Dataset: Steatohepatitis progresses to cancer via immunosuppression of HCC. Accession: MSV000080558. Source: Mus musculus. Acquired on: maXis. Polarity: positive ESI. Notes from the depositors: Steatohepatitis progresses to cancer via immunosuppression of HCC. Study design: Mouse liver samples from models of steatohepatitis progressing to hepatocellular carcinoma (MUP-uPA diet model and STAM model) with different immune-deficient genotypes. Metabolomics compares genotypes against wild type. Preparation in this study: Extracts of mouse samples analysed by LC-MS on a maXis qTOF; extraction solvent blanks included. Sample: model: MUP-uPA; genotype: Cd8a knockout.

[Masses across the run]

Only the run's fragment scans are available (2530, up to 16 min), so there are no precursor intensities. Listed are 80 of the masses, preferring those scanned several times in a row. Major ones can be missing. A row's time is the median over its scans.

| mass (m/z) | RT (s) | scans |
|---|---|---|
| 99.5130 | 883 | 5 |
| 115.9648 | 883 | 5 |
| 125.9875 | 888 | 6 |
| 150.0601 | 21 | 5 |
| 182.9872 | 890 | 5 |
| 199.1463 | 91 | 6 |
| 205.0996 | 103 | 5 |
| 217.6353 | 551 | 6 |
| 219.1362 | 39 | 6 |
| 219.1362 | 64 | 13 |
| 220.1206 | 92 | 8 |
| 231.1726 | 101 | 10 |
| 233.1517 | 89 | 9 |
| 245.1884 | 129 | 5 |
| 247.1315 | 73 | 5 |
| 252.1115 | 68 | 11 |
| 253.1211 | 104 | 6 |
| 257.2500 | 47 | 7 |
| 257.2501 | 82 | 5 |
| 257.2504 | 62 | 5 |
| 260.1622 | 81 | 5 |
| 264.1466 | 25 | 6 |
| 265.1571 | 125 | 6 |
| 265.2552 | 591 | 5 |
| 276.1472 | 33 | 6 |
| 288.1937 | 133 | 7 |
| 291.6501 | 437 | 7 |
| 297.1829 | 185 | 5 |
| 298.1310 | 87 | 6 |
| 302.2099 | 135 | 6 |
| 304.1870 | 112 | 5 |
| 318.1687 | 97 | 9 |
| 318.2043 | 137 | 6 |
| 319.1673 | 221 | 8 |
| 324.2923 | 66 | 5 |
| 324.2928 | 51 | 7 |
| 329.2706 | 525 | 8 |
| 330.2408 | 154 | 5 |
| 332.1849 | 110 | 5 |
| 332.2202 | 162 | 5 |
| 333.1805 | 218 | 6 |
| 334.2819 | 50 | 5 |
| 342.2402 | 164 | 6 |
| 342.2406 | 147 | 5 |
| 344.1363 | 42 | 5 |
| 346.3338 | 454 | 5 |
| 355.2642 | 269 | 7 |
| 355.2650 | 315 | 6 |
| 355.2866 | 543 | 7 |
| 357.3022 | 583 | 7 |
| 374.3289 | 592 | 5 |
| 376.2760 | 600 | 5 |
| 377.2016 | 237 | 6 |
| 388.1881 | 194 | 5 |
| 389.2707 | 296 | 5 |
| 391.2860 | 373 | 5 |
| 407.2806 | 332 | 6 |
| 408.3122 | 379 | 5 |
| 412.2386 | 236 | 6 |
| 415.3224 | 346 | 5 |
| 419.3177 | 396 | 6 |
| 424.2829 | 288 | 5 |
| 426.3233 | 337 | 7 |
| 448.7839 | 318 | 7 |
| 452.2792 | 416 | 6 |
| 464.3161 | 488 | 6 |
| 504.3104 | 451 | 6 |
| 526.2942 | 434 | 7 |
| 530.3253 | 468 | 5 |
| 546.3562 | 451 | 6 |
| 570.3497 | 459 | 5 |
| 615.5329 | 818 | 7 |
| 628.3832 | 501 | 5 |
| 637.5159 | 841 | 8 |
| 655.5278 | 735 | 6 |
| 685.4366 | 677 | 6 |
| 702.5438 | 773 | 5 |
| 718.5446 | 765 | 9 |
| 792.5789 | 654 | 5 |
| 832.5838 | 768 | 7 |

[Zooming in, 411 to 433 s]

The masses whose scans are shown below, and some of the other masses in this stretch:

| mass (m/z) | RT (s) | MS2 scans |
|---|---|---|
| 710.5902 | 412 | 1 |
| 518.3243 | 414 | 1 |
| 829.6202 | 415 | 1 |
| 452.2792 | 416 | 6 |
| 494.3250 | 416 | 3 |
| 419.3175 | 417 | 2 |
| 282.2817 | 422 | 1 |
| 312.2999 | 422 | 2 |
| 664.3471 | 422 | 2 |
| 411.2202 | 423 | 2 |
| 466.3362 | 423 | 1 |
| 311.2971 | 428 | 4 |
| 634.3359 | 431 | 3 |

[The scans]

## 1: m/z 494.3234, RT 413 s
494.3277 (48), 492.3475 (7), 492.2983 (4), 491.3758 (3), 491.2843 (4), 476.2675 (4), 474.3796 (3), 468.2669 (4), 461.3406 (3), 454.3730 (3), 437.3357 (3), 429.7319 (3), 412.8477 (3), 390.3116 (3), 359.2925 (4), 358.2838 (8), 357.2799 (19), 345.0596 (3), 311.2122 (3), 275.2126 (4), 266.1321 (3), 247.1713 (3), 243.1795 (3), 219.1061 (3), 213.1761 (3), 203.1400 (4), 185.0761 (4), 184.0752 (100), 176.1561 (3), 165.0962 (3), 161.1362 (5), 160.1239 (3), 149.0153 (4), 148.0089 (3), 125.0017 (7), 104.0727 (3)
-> Tentatively the lipid LPC 16:1 (C24H48NO7P, [M+H]+).
Assigned peaks:
494.3277 = C24H49NO7P+ precursor
125.0017 = C2H6O4P+

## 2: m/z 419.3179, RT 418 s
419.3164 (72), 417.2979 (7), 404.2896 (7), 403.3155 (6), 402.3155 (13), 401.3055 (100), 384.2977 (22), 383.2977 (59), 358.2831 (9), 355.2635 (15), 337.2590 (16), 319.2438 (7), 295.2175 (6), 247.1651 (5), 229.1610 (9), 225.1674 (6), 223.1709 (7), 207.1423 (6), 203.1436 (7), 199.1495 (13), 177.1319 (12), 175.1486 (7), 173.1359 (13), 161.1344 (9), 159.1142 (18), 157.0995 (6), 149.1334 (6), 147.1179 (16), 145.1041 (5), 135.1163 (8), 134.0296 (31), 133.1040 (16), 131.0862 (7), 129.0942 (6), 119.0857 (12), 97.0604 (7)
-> Ion C26H43O4+, likely [M+H]+ of C26H42O4; structure open.
Assigned peaks:
419.3164 = C26H43O4+ precursor
401.3055 = C26H41O3+ (loss of H2O)
383.2977 = C26H39O2+ (loss of 2 H2O)
355.2635 = C24H35O2+
319.2438 = C24H31+
229.1610 = C16H21O+ (loss of C10H22O3)
225.1674 = C17H21+
223.1709 = C14H23O2+ (loss of C12H20O2)
203.1436 = C14H19O+
199.1495 = C15H19+
175.1486 = C13H19+
161.1344 = C12H17+
149.1334 = C11H17+
147.1179 = C11H15+
135.1163 = C10H15+
131.0862 = C10H11+
119.0857 = C9H11+

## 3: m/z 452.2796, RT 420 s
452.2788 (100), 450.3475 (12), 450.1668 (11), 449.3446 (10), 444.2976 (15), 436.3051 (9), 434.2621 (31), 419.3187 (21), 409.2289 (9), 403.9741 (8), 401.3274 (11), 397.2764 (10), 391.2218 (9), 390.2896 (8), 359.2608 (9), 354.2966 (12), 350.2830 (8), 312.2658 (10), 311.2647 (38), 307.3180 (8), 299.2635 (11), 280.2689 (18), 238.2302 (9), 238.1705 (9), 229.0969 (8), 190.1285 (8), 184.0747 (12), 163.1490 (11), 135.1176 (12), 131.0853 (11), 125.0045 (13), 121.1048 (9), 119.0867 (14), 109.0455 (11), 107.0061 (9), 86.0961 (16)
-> The ion is C21H43NO7P+. This scan alone may not settle the call.

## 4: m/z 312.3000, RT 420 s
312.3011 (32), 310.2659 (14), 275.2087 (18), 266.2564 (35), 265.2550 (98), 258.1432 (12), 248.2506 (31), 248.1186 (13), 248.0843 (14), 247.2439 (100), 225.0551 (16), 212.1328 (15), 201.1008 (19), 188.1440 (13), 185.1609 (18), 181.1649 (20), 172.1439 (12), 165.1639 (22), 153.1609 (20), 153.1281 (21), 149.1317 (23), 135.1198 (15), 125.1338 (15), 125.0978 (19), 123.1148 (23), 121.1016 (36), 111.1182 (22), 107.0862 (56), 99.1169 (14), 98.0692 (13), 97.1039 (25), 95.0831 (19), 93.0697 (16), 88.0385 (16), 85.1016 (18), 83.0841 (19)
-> By mass alone: 125.1338 C9H17+, 111.1182 C8H15+, 99.1169 C7H15+, 88.0385 C3H6NO2+, 85.1016 C6H13+, 83.0841 C6H11+. Candidate ion formulas, none certain: C18H38N3O+ 0.10.

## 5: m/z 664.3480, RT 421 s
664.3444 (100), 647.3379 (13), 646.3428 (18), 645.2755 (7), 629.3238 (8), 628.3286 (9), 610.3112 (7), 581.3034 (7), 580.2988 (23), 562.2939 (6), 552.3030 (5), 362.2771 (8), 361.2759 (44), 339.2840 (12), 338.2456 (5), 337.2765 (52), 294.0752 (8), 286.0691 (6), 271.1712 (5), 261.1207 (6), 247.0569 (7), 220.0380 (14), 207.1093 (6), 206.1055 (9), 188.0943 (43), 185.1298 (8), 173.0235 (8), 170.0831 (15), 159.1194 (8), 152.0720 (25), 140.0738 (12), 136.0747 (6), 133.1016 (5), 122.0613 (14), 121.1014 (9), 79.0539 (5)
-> Ion formula probably C31H55NO12P+.
Chance of each structure for C31H54NO12P [M+H]+:
CCCCCC=CCC=CCC=CCC=CCCCC(=O)OCC(O)COP(=O)(O)OCCNCC1(O)OCC(O)C(O)C1O (in silico) (0.07)
CCCCCC=CCC=CCC=CCC=CCCCC(=O)OC(CO)COP(=O)(O)OCCNCC1(O)OCC(O)C(O)C1O (in silico) (0.05)
not listed (0.88)
Assigned peaks:
664.3444 = C31H55NO12P+ precursor
646.3428 = C31H53NO11P+ (loss of H2O)
628.3286 = C31H51NO10P+ (loss of 2 H2O)
610.3112 = C31H49NO9P+ (loss of 3 H2O)
361.2759 = C23H37O3+
337.2765 = C21H37O3+
206.1055 = C8H16NO5+
188.0943 = C8H14NO4+
170.0831 = C8H12NO3+
159.1194 = C12H15+
152.0720 = C8H10NO2+
136.0747 = C8H10NO+
133.1016 = C10H13+
122.0613 = C7H8NO+
121.1014 = C9H13+
79.0539 = C6H7+

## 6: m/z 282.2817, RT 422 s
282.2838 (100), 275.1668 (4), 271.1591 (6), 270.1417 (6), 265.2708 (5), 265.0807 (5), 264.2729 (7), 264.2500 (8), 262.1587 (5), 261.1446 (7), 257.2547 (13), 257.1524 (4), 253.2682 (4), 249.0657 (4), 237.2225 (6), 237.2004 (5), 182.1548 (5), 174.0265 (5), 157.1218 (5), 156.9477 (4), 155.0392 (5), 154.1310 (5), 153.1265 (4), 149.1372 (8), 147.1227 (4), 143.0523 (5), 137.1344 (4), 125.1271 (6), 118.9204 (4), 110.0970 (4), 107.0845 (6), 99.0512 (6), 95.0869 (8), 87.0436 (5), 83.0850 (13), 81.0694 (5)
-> Ion formula probably C18H36NO+.

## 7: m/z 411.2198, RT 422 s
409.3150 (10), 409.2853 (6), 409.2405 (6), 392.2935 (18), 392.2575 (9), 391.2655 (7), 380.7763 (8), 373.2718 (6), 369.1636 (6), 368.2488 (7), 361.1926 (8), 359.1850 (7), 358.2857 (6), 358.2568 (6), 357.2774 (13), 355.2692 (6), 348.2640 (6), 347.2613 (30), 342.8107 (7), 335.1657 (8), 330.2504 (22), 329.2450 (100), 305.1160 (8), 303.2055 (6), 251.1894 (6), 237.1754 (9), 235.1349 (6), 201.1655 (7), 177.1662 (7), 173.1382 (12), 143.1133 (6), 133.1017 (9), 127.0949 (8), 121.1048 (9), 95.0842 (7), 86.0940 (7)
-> Ion C20H36NaO5S+, likely [M+Na]+ of C20H36O5S; structure open. Likely class: Fatty Acyls. This scan alone may not settle the call.
Assigned peaks:
359.1850 = C16H32NaO5S+ (loss of C4H4)
347.2613 = C20H36NaO3+ (loss of O2S)
329.2450 = C20H34NaO2+ (loss of H2O3S)
251.1894 = C12H27O5+ (loss of C8H9NaS)
235.1349 = C11H23O3S+ (loss of C9H13NaO2)
201.1655 = C15H21+
177.1662 = C13H21+
173.1382 = C10H21S+
133.1017 = C10H13+

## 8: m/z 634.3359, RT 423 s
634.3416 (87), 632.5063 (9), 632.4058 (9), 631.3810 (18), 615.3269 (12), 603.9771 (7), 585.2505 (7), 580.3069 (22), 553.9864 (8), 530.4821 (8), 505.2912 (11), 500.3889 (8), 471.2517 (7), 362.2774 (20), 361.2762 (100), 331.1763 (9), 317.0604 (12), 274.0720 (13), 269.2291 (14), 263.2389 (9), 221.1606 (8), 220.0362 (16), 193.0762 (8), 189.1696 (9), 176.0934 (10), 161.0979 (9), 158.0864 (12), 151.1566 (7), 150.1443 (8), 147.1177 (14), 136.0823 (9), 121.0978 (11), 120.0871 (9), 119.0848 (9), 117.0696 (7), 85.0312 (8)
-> Losses from the precursor: 3 H2O to 580.3069, C5H7NO3 to 505.2912.

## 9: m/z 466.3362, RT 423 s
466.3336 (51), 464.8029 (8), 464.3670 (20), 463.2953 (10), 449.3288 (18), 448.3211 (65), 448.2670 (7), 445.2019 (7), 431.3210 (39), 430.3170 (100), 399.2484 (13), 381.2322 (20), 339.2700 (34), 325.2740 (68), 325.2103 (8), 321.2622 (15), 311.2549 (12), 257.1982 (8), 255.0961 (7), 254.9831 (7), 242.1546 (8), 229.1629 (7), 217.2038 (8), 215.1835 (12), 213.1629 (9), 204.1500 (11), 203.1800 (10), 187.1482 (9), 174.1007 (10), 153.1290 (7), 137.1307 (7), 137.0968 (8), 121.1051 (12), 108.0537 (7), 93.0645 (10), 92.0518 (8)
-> Ion formula probably C27H48NO3S+. This scan alone may not settle the call.
Chance of each structure for C27H47NO3S [M+H]+:
CSCCNC(=O)CCC(C)C1CCC2C3CCC4CC(O)CCC4(C)C3CC(O)C12C (0.14)
CSCCNC(=O)CCC(C)C1CCC2C3C(O)CC4CC(O)CCC4(C)C3CCC12C (0.04)
not listed (0.82)
Assigned peaks:
466.3336 = C27H48NO3S+ precursor
430.3170 = C27H44NOS+ (loss of 2 H2O)
325.2740 = C20H37O3+ (loss of C7H11NS)
242.1546 = C16H20NO+
229.1629 = C13H25OS+
215.1835 = C13H27S+
213.1629 = C16H21+
203.1800 = C15H23+
187.1482 = C14H19+
153.1290 = C10H17O+
137.0968 = C9H13O+

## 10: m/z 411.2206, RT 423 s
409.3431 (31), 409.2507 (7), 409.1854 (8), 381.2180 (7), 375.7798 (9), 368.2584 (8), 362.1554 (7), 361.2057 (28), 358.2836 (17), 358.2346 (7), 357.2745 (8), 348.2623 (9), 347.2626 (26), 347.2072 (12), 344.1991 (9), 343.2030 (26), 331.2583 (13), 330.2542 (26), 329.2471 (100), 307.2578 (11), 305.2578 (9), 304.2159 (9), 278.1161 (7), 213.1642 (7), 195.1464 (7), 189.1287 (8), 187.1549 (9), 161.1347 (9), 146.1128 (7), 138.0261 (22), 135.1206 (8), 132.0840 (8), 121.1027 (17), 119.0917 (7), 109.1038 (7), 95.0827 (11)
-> Ion C20H36NaO5S+, likely [M+Na]+ of C20H36O5S; structure open. This scan alone may not settle the call.
Assigned peaks:
347.2072 = C19H32NaO2S+ (loss of CH2O2 + H2O)
329.2471 = C20H34NaO2+ (loss of H2O3S)
189.1287 = C13H17O+
161.1347 = C12H17+
121.1027 = C9H13+

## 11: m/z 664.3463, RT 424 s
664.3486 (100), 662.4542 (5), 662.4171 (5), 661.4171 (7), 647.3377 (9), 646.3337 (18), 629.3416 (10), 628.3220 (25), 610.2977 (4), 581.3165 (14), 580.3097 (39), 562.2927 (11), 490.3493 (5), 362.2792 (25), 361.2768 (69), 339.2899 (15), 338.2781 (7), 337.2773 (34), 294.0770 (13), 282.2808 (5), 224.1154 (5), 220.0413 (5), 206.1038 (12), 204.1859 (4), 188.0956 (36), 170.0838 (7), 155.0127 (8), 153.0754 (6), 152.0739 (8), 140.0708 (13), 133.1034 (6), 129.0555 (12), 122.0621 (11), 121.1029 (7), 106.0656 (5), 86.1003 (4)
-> Ion formula probably C31H55NO12P+.
Chance of each structure for C31H54NO12P [M+H]+:
CCCCCC=CCC=CCC=CCC=CCCCC(=O)OCC(O)COP(=O)(O)OCCNCC1(O)OCC(O)C(O)C1O (in silico) (0.07)
CCCCCC=CCC=CCC=CCC=CCCCC(=O)OC(CO)COP(=O)(O)OCCNCC1(O)OCC(O)C(O)C1O (in silico) (0.05)
not listed (0.88)
Assigned peaks:
664.3486 = C31H55NO12P+ precursor
646.3337 = C31H53NO11P+ (loss of H2O)
628.3220 = C31H51NO10P+ (loss of 2 H2O)
610.2977 = C27H49NO12P+ (loss of C4H6)
581.3165 = C27H50O11P+ (loss of C4H5NO)
490.3493 = C29H49NO3P+ (loss of C2H6O9)
361.2768 = C23H37O3+
339.2899 = C21H39O3+
337.2773 = C21H37O3+
282.2808 = C18H36NO+
224.1154 = C8H18NO6+
206.1038 = C8H16NO5+
170.0838 = C8H12NO3+
153.0754 = C5H13O5+
140.0708 = C7H10NO2+
133.1034 = C10H13+
129.0555 = C6H9O3+
122.0621 = C7H8NO+
121.1029 = C9H13+
106.0656 = C7H8N+

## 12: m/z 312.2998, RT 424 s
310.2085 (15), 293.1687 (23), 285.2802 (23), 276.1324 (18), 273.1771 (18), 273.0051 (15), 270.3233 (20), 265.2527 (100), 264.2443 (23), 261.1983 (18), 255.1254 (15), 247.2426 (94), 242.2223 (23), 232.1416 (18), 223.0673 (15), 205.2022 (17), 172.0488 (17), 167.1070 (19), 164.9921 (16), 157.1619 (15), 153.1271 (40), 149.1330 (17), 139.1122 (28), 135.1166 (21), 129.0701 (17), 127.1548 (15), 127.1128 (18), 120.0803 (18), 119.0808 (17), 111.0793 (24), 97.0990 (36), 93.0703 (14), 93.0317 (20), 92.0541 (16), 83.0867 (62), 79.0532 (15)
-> By mass alone: 83.0867 C6H11+.

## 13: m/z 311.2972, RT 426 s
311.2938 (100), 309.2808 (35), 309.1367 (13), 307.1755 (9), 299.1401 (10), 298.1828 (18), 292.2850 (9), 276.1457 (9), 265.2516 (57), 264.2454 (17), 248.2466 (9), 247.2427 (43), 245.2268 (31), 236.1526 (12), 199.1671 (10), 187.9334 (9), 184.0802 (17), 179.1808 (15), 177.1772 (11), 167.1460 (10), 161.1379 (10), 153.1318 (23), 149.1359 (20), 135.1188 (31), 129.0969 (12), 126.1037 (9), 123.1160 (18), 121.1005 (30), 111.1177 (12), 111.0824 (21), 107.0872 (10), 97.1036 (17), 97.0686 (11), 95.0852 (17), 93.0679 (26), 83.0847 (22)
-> Ion formula probably C20H39O2+. Possibly formed in the source.

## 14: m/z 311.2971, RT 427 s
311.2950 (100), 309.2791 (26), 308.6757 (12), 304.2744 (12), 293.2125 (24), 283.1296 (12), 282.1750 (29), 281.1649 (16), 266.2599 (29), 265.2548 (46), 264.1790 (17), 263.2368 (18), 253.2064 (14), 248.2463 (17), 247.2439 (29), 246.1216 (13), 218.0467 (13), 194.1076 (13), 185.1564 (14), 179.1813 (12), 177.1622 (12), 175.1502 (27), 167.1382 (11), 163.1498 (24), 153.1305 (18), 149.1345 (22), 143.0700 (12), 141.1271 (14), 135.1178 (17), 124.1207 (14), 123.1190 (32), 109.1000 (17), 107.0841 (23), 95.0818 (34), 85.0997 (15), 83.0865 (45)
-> Ion formula probably C20H39O2+. Possibly formed in the source.

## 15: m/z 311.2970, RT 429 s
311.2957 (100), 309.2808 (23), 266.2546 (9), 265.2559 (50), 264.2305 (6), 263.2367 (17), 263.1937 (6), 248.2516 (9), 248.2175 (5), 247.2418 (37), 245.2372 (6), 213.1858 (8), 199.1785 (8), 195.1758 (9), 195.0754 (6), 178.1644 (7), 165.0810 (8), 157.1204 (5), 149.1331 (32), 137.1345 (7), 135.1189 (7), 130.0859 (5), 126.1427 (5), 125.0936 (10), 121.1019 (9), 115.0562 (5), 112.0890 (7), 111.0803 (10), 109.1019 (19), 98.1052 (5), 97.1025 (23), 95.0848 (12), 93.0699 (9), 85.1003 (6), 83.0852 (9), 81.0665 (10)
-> The ion is C20H39O2+. Possibly formed in the source.
Assigned peaks:
311.2957 = C20H39O2+ precursor
265.2559 = C18H33O+ (loss of C2H6O)
263.2367 = C18H31O+
247.2418 = C18H31+
213.1858 = C13H25O2+ (loss of C7H14)
195.1758 = C13H23O+ (loss of C7H16O)
149.1331 = C11H17+
137.1345 = C10H17+ (loss of C10H22O2)
135.1189 = C10H15+
121.1019 = C9H13+
111.0803 = C7H11O+
109.1019 = C8H13+
97.1025 = C7H13+
95.0848 = C7H11+
93.0699 = C7H9+
85.1003 = C6H13+
83.0852 = C6H11+

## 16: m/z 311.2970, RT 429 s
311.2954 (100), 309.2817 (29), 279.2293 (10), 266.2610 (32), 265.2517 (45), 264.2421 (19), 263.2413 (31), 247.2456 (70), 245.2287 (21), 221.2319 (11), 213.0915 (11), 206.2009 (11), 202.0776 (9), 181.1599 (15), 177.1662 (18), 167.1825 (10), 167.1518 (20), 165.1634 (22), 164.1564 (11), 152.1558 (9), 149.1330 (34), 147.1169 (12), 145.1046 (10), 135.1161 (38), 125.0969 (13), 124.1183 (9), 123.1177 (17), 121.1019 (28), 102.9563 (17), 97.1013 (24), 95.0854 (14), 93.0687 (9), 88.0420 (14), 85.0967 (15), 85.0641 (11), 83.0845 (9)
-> Ion formula probably C20H39O2+. Possibly formed in the source.
Assigned peaks:
311.2954 = C20H39O2+ precursor
265.2517 = C18H33O+ (loss of C2H6O)
263.2413 = C18H31O+
247.2456 = C18H31+
245.2287 = C18H29+
181.1599 = C12H21O+ (loss of C8H18O)
165.1634 = C12H21+ (loss of C8H18O2)
149.1330 = C11H17+
147.1169 = C11H15+
135.1161 = C10H15+
125.0969 = C8H13O+ (loss of C12H26O)
123.1177 = C9H15+ (loss of C11H24O2)
121.1019 = C9H13+
97.1013 = C7H13+
95.0854 = C7H11+
93.0687 = C7H9+
85.0641 = C5H9O+
83.0845 = C6H11+

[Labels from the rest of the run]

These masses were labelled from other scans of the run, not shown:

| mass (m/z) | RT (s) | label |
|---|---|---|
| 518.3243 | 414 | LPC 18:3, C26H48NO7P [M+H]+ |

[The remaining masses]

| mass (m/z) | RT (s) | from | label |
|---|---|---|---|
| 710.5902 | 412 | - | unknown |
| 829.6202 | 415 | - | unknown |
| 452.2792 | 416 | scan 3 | probably C21H43NO7P+ |
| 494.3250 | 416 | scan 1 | tentatively LPC 16:1, C24H48NO7P [M+H]+ |
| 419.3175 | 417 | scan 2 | probably C26H42O4 [M+H]+ |
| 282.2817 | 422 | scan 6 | tentatively C18H36NO+ |
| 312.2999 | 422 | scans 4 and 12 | unknown |
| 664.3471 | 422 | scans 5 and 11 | tentatively C31H55NO12P+ |
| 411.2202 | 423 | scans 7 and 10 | probably C20H36O5S [M+Na]+ |
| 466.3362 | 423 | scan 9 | tentatively C27H48NO3S+ |
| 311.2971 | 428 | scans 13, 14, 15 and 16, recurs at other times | tentatively C20H39O2+ (perhaps background, or a peak's tail) |
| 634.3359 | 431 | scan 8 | unknown |